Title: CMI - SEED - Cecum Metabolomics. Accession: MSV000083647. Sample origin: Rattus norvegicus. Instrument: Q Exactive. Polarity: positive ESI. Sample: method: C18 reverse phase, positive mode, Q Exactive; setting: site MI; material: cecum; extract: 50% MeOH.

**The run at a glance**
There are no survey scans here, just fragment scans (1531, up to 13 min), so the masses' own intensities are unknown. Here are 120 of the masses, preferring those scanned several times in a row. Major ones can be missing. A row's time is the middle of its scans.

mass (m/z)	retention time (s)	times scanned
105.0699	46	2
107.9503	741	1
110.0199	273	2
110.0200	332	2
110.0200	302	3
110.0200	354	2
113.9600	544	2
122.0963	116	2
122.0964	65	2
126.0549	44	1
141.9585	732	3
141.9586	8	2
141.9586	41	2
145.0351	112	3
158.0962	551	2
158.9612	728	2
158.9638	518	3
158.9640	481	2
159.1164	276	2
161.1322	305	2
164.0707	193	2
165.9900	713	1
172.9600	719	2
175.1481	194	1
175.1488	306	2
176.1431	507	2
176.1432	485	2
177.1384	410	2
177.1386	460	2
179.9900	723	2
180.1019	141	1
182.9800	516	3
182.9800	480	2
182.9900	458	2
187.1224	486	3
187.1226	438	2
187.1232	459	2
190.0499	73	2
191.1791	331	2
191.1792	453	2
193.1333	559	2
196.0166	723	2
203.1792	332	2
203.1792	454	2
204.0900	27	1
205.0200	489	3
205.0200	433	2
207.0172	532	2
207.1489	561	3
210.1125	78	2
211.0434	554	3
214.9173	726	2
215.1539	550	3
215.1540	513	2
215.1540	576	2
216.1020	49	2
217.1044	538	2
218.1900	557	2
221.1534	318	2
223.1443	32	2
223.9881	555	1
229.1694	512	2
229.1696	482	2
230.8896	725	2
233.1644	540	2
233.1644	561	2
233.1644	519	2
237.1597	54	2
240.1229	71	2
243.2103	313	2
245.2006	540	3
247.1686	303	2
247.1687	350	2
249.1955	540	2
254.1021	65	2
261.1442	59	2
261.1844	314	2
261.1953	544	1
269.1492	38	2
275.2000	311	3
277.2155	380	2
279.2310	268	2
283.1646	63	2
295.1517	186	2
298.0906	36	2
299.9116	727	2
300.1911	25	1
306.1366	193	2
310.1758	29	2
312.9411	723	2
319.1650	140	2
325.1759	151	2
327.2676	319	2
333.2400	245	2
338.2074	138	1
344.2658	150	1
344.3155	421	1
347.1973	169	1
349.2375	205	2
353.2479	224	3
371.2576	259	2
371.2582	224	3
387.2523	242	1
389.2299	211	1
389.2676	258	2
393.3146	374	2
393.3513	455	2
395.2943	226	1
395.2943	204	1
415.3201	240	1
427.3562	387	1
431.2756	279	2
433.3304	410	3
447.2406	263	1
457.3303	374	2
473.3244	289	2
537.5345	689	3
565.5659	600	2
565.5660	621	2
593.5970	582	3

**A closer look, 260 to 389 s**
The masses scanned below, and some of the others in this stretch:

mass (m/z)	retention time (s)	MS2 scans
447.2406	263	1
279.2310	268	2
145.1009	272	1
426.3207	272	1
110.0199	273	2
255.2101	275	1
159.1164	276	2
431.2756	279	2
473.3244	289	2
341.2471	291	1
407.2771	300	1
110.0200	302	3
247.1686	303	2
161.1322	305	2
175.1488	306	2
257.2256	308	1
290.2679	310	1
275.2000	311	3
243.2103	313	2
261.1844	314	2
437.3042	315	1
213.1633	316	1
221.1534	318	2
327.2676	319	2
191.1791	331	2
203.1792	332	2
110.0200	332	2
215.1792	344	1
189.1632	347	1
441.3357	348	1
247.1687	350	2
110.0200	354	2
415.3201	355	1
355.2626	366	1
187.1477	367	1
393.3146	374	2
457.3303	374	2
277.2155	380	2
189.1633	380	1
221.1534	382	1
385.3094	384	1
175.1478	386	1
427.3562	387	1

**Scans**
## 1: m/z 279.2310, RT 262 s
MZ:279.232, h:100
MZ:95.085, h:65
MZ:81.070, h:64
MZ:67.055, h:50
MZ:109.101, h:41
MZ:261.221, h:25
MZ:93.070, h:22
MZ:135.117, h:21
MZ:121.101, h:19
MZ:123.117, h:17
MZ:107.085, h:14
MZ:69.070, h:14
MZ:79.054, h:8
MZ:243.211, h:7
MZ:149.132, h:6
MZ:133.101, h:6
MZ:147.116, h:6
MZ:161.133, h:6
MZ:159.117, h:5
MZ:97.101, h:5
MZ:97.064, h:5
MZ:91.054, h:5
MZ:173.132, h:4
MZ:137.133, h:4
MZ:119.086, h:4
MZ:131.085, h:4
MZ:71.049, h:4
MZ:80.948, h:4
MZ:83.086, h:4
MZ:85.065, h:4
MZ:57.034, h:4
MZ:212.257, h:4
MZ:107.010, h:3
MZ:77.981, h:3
Composition C18H31O2+; not identified further. Class: Fatty Acyls.
Peaks:
- 57.034: C3H5O+
- 67.055: C5H7+
- 69.070: C5H9+
- 71.049: C4H7O+
- 79.054: C6H7+
- 81.070: C6H9+
- 83.086: C6H11+
- 85.065: C5H9O+
- 91.054: C7H7+
- 93.070: C7H9+
- 95.085: C7H11+
- 97.064: C6H9O+
- 97.101: C7H13+
- 107.085: C8H11+
- 109.101: C8H13+
- 119.086: C9H11+
- 121.101: C9H13+
- 123.117: C9H15+
- 131.085: C10H11+
- 133.101: C10H13+
- 135.117: C10H15+
- 137.133: C10H17+
- 147.116: C11H15+
- 149.132: C11H17+
- 161.133: C12H17+
- 243.211: C18H27+ (loss of 2 H2O)
- 261.221: C18H29O+ (loss of H2O)
- 279.232: precursor

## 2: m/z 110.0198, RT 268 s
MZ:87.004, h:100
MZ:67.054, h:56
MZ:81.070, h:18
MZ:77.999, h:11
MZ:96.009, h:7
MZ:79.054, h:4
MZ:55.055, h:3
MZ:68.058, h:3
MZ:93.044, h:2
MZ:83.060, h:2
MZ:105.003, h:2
No confident formula. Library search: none.

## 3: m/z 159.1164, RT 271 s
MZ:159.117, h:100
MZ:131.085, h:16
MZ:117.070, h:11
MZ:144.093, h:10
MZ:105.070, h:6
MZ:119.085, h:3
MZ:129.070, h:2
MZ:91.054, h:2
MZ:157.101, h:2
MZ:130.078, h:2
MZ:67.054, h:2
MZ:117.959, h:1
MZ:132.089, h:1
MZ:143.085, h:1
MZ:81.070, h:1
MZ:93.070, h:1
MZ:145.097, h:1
Composition C12H15+; not identified further.
Peaks:
- 67.054: C5H7+ (loss of C7H8)
- 81.070: C6H9+ (loss of C6H6)
- 91.054: C7H7+ (loss of C5H8)
- 93.070: C7H9+ (loss of C5H6)
- 105.070: C8H9+ (loss of C4H6)
- 117.070: C9H9+ (loss of C3H6)
- 119.085: C9H11+ (loss of C3H4)
- 129.070: C10H9+ (loss of C2H6)
- 130.078: C10H10+•
- 131.085: C10H11+ (loss of C2H4)
- 143.085: C11H11+ (loss of CH4)
- 144.093: C11H12+•
- 159.117: precursor

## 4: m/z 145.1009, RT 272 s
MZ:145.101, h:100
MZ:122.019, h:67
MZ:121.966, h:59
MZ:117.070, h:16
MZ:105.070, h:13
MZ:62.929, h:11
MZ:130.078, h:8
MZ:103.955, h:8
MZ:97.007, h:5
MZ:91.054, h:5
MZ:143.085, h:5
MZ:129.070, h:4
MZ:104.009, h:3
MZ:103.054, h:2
Composition C11H13+; not identified further. This scan alone may not settle the call. Some main peaks are unassigned, so the spectrum may be mixed.

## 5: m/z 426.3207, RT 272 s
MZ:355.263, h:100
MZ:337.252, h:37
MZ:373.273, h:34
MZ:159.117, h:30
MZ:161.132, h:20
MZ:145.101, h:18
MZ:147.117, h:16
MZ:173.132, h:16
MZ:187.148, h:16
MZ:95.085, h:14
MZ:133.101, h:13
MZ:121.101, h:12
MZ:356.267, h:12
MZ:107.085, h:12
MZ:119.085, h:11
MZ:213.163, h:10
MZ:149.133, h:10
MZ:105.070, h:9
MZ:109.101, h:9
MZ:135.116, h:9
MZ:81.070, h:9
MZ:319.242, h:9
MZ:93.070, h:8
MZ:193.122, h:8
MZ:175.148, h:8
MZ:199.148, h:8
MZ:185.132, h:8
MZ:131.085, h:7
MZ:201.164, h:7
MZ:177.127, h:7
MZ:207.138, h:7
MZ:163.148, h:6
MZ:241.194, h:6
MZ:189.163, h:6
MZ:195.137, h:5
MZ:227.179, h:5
[M+NH4]+ of C24H40O5, probably Muricholic acid, CC(CCC(=O)O)C1CCC2C3C(O)C(O)C4CC(O)CCC4(C)C3CCC12C. Class: Steroids and steroid derivatives.
Peaks:
- 81.070: C6H9+
- 93.070: C7H9+
- 95.085: C7H11+
- 105.070: C8H9+
- 107.085: C8H11+
- 109.101: C8H13+
- 119.085: C9H11+
- 121.101: C9H13+
- 131.085: C10H11+
- 133.101: C10H13+
- 135.116: C10H15+
- 145.101: C11H13+
- 147.117: C11H15+
- 149.133: C11H17+
- 159.117: C12H15+
- 161.132: C12H17+
- 163.148: C12H19+
- 173.132: C13H17+
- 175.148: C13H19+
- 177.127: C12H17O+
- 185.132: C14H17+
- 187.148: C14H19+
- 189.163: C14H21+
- 193.122: C12H17O2+
- 195.137: C12H19O2+
- 199.148: C15H19+
- 201.164: C15H21+
- 207.138: C13H19O2+
- 213.163: C16H21+
- 227.179: C17H23+
- 337.252: C24H33O+
- 355.263: C24H35O2+
- 373.273: C24H37O3+ (loss of 2 H2O + NH3)
Chance of each structure for C24H40O5 [M+NH4]+:
- Muricholic acid, CC(CCC(=O)O)C1CCC2C3C(O)C(O)C4CC(O)CCC4(C)C3CCC12C: 73%
- CC(CCC(=O)O)C1CCC2C3C(O)CC4CC(O)CCC4(C)C3C(O)CC12C: 5%
- not listed: 22%

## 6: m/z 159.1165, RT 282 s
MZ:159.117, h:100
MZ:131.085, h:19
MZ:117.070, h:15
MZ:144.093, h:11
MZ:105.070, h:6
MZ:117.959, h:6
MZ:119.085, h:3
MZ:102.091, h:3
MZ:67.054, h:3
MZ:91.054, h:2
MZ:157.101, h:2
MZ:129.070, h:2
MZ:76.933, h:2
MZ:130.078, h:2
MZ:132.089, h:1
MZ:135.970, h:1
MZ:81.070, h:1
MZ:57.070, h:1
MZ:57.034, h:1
Composition C12H15+; not identified further.
Peaks:
- 67.054: C5H7+ (loss of C7H8)
- 81.070: C6H9+ (loss of C6H6)
- 91.054: C7H7+ (loss of C5H8)
- 105.070: C8H9+ (loss of C4H6)
- 117.070: C9H9+ (loss of C3H6)
- 119.085: C9H11+ (loss of C3H4)
- 129.070: C10H9+ (loss of C2H6)
- 131.085: C10H11+ (loss of C2H4)
- 144.093: C11H12+•
- 159.117: precursor

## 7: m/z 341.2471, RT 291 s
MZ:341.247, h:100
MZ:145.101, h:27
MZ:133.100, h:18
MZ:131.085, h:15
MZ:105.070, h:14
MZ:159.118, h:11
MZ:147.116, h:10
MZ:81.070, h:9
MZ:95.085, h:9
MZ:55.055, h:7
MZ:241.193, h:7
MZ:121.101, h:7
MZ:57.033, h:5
Composition C23H33O2+; not identified further. Class: Steroids and steroid derivatives.
Peaks:
- 55.055: C4H7+
- 57.033: C3H5O+
- 81.070: C6H9+
- 95.085: C7H11+
- 105.070: C8H9+
- 121.101: C9H13+
- 131.085: C10H11+
- 133.100: C10H13+
- 145.101: C11H13+
- 147.116: C11H15+
- 159.118: C12H15+
- 341.247: precursor
Chance of each structure:
- CC12CCC(O)CC1=CCC1C2CCC2(C)C(c3ccoc3)CCC12 as [M+H]+: 6%
- C#CC1(OC(C)=O)CCC2C3CCC4CC=CCC4(C)C3CCC21C as [M+H]+: 4%
- Nor-3k, 7a-COOH, CC(CC(=O)O)C1CCC2C3C(O)CC4CC(=O)CCC4(C)C3CCC12C as [M+H-2H2O]+: 4%
- C#CC1(O)CCC2(C)C(CCC3C2CCC2(C)C3CCC2(O)C#C)C1 as [M+H]+: 4%
- not listed: 82%

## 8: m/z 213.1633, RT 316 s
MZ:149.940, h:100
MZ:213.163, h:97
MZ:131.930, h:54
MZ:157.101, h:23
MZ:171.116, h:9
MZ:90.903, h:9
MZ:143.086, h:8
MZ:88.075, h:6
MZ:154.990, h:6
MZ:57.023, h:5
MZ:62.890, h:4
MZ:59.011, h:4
Composition C16H21+; not identified further. This scan alone may not settle the call. Some main peaks are unassigned, so the spectrum may be mixed.

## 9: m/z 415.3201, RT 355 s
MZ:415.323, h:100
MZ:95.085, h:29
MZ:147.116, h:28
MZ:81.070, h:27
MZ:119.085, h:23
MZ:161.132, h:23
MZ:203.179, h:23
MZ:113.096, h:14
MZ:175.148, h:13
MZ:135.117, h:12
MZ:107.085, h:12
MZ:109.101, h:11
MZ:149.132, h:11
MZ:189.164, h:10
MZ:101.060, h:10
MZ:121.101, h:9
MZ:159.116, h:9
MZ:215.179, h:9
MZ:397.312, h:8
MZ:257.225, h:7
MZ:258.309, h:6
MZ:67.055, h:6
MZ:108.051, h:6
Composition C27H43O3+; not identified further. Class: Steroids and steroid derivatives.
Peaks:
- 67.055: C5H7+
- 81.070: C6H9+
- 95.085: C7H11+
- 101.060: C5H9O2+
- 107.085: C8H11+
- 109.101: C8H13+
- 113.096: C7H13O+
- 119.085: C9H11+
- 121.101: C9H13+
- 135.117: C10H15+
- 147.116: C11H15+
- 149.132: C11H17+
- 159.116: C12H15+
- 161.132: C12H17+
- 175.148: C13H19+
- 189.164: C14H21+
- 203.179: C15H23+
- 215.179: C16H23+
- 257.225: C19H29+
- 415.323: precursor

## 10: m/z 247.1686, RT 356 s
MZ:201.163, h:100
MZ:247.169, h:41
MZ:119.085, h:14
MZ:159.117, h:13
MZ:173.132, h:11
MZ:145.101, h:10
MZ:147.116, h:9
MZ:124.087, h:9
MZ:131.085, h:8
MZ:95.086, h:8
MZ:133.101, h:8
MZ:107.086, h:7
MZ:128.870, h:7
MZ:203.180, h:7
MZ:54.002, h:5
Composition C16H23O2+; not identified further.
Peaks:
- 95.086: C7H11+
- 107.086: C8H11+
- 119.085: C9H11+
- 131.085: C10H11+
- 133.101: C10H13+
- 145.101: C11H13+
- 147.116: C11H15+
- 159.117: C12H15+ (loss of C4H8O2)
- 173.132: C13H17+ (loss of C3H6O2)
- 201.163: C15H21+ (loss of CH2O2)
- 247.169: precursor

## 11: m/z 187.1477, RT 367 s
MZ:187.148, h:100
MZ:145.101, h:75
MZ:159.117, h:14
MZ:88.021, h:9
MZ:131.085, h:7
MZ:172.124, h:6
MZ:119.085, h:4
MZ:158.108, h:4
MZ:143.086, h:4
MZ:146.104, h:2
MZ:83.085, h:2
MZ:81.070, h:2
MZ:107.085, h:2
Composition C14H19+; not identified further.
Peaks:
- 119.085: C9H11+ (loss of C5H8)
- 131.085: C10H11+ (loss of C4H8)
- 143.086: C11H11+ (loss of C3H8)
- 145.101: C11H13+ (loss of C3H6)
- 159.117: C12H15+ (loss of C2H4)
- 187.148: precursor

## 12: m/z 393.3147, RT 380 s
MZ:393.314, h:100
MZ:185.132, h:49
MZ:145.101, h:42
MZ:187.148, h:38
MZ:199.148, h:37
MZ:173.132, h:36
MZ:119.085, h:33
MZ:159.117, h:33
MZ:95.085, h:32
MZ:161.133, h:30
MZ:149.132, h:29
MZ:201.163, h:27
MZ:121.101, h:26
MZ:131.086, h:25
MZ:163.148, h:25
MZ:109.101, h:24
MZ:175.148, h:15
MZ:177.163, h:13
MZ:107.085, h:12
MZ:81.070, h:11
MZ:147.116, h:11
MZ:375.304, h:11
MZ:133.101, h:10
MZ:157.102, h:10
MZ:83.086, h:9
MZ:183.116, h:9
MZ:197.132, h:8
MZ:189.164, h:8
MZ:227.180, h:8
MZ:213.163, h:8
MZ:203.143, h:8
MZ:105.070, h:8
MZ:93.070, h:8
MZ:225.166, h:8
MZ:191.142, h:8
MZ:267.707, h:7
Composition C28H41O+; not identified further.
Peaks:
- 81.070: C6H9+
- 83.086: C6H11+
- 93.070: C7H9+
- 95.085: C7H11+
- 105.070: C8H9+
- 107.085: C8H11+
- 109.101: C8H13+
- 119.085: C9H11+
- 121.101: C9H13+
- 131.086: C10H11+
- 133.101: C10H13+
- 145.101: C11H13+
- 147.116: C11H15+
- 149.132: C11H17+
- 157.102: C12H13+
- 159.117: C12H15+
- 161.133: C12H17+
- 163.148: C12H19+
- 173.132: C13H17+
- 175.148: C13H19+
- 177.163: C13H21+
- 183.116: C14H15+
- 185.132: C14H17+
- 187.148: C14H19+
- 189.164: C14H21+
- 191.142: C13H19O+
- 197.132: C15H17+
- 199.148: C15H19+
- 201.163: C15H21+
- 203.143: C14H19O+
- 213.163: C16H21+
- 227.180: C17H23+
- 375.304: C28H39+ (loss of H2O)
- 393.314: precursor

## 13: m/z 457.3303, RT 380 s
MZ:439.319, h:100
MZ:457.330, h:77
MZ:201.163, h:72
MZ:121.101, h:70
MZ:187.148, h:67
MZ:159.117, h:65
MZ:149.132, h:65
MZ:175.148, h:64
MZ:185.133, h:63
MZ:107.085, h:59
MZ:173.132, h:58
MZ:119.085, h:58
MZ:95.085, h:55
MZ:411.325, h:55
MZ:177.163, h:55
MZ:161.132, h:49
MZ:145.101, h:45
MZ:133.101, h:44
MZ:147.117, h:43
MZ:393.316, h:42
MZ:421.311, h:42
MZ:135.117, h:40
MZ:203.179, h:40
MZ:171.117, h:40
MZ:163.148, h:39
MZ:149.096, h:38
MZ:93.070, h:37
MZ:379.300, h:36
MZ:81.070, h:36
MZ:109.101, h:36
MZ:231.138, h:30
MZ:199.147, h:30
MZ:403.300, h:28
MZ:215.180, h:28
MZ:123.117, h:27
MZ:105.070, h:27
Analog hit: Betulonic acid | C=C(C)C1CCC2(C(=O)O)CCC3(C)C(CCC4C5(C)CCC(=O)C(C)(C)C5CCC43C)C12 | [M+H]+ | delta +1.9793 | +O -CH2. Formula C29H44O4, [M+H]+. The link is tentative.
Peaks:
- 81.070: C6H9+
- 93.070: C7H9+
- 95.085: C7H11+
- 105.070: C8H9+
- 107.085: C8H11+
- 109.101: C8H13+
- 119.085: C9H11+
- 121.101: C9H13+
- 123.117: C9H15+
- 133.101: C10H13+
- 135.117: C10H15+
- 145.101: C11H13+
- 147.117: C11H15+
- 149.096: C10H13O+
- 149.132: C11H17+
- 159.117: C12H15+
- 161.132: C12H17+
- 163.148: C12H19+
- 171.117: C13H15+
- 173.132: C13H17+
- 175.148: C13H19+
- 177.163: C13H21+
- 185.133: C14H17+
- 187.148: C14H19+
- 201.163: C15H21+
- 203.179: C15H23+
- 215.180: C16H23+
- 393.316: C28H41O+ (loss of CH2O2 + H2O)
- 411.325: C28H43O2+ (loss of CH2O2)
- 439.319: C29H43O3+ (loss of H2O)
- 457.330: precursor

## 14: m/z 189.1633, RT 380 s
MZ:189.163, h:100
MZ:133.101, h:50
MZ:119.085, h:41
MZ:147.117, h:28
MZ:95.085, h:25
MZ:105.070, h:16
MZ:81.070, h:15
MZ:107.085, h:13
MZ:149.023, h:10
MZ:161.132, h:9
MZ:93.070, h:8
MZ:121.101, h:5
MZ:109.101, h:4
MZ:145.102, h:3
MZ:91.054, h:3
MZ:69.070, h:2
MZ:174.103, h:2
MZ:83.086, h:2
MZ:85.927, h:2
Composition C14H21+; not identified further.
Peaks:
- 69.070: C5H9+
- 81.070: C6H9+
- 83.086: C6H11+
- 91.054: C7H7+ (loss of C7H14)
- 93.070: C7H9+ (loss of C7H12)
- 95.085: C7H11+ (loss of C7H10)
- 105.070: C8H9+ (loss of C6H12)
- 107.085: C8H11+ (loss of C6H10)
- 109.101: C8H13+ (loss of C6H8)
- 119.085: C9H11+ (loss of C5H10)
- 121.101: C9H13+ (loss of C5H8)
- 133.101: C10H13+ (loss of C4H8)
- 145.102: C11H13+ (loss of C3H8)
- 147.117: C11H15+ (loss of C3H6)
- 161.132: C12H17+ (loss of C2H4)
- 189.163: precursor

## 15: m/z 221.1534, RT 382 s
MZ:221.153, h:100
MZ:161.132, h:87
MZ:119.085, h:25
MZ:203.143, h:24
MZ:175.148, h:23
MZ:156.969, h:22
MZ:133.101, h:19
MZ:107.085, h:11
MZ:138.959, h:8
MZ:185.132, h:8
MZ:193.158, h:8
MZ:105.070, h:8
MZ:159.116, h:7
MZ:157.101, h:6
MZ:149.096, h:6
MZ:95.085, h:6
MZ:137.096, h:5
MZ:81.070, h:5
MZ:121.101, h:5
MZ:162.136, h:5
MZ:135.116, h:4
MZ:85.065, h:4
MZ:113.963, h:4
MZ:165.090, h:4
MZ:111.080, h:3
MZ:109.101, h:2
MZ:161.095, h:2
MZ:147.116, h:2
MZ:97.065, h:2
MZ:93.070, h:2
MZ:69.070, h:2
Composition C14H21O2+; not identified further.
Peaks:
- 81.070: C6H9+
- 85.065: C5H9O+
- 95.085: C7H11+
- 105.070: C8H9+
- 107.085: C8H11+
- 119.085: C9H11+
- 121.101: C9H13+
- 133.101: C10H13+ (loss of C4H8O2)
- 135.116: C10H15+ (loss of C4H6O2)
- 137.096: C9H13O+ (loss of C5H8O)
- 149.096: C10H13O+ (loss of C4H8O)
- 157.101: C12H13+
- 159.116: C12H15+ (loss of C2H6O2)
- 161.132: C12H17+ (loss of C2H4O2)
- 175.148: C13H19+ (loss of CH2O2)
- 185.132: C14H17+ (loss of 2 H2O)
- 193.158: C13H21O+ (loss of CO)
- 203.143: C14H19O+ (loss of H2O)
- 221.153: precursor

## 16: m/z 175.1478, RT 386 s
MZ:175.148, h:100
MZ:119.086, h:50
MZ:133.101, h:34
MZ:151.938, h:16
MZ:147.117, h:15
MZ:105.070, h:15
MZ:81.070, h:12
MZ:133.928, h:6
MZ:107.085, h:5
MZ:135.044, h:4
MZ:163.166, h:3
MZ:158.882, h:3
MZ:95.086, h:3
Composition C13H19+; not identified further.
Peaks:
- 81.070: C6H9+ (loss of C7H10)
- 95.086: C7H11+ (loss of C6H8)
- 105.070: C8H9+ (loss of C5H10)
- 107.085: C8H11+ (loss of C5H8)
- 119.086: C9H11+ (loss of C4H8)
- 133.101: C10H13+ (loss of C3H6)
- 147.117: C11H15+ (loss of C2H4)
- 175.148: precursor
Chance of each structure for C13H20O [M+H-H2O]+:
- 2,5,5-trimethyl-1,3,6,7-tetrahydronaphthalen-2-ol, CC1(O)CC=C2C(=CCCC2(C)C)C1: 12%
- CC1=CC2=CC(O)CC(C)(C)C2CC1 (in silico): 3%
- not listed: 85%

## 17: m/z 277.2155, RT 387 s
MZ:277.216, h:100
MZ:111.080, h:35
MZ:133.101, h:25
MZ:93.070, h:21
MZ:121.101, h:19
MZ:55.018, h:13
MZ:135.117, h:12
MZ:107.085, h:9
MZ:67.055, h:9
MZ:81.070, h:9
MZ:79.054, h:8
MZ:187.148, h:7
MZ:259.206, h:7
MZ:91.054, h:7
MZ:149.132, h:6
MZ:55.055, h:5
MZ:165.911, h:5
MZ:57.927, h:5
Composition C18H29O2+; not identified further.
Peaks:
- 55.018: C3H3O+
- 55.055: C4H7+
- 67.055: C5H7+
- 79.054: C6H7+
- 81.070: C6H9+
- 91.054: C7H7+
- 93.070: C7H9+
- 107.085: C8H11+
- 111.080: C7H11O+
- 121.101: C9H13+
- 133.101: C10H13+
- 135.117: C10H15+
- 149.132: C11H17+
- 187.148: C14H19+ (loss of C4H10O2)
- 259.206: C18H27O+ (loss of H2O)
- 277.216: precursor

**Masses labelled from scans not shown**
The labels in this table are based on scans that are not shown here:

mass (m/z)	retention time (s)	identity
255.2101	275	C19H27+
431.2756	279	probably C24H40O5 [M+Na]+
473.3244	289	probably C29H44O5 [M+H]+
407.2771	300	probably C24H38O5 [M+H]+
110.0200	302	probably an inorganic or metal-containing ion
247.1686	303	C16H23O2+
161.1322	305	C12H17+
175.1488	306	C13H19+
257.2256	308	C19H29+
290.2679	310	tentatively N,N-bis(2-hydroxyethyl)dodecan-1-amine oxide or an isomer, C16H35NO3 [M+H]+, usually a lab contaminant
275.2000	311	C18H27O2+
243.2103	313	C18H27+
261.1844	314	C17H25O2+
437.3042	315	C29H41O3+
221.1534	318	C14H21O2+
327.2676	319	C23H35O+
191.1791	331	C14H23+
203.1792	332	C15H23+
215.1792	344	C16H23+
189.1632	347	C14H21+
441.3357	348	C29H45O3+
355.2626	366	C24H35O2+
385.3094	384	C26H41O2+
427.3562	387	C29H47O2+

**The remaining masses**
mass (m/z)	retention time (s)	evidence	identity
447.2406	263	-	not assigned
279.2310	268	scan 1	C18H31O2+
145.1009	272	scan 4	probably C11H13+ (the spectrum may be mixed)
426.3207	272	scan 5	likely Muricholic acid, C24H40O5 [M+NH4]+
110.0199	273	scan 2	not assigned
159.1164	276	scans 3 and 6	C12H15+
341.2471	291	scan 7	C23H33O2+
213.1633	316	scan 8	probably C16H21+ (the spectrum may be mixed)
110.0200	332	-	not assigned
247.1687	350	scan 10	C16H23O2+
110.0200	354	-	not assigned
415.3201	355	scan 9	C27H43O3+
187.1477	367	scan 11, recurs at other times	C14H19+ (perhaps background, or a peak's tail)
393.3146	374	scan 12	C28H41O+
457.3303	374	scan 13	probably C29H44O4 [M+H]+
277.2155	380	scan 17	C18H29O2+
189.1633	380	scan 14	C14H21+
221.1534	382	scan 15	C14H21O2+
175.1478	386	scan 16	C13H19+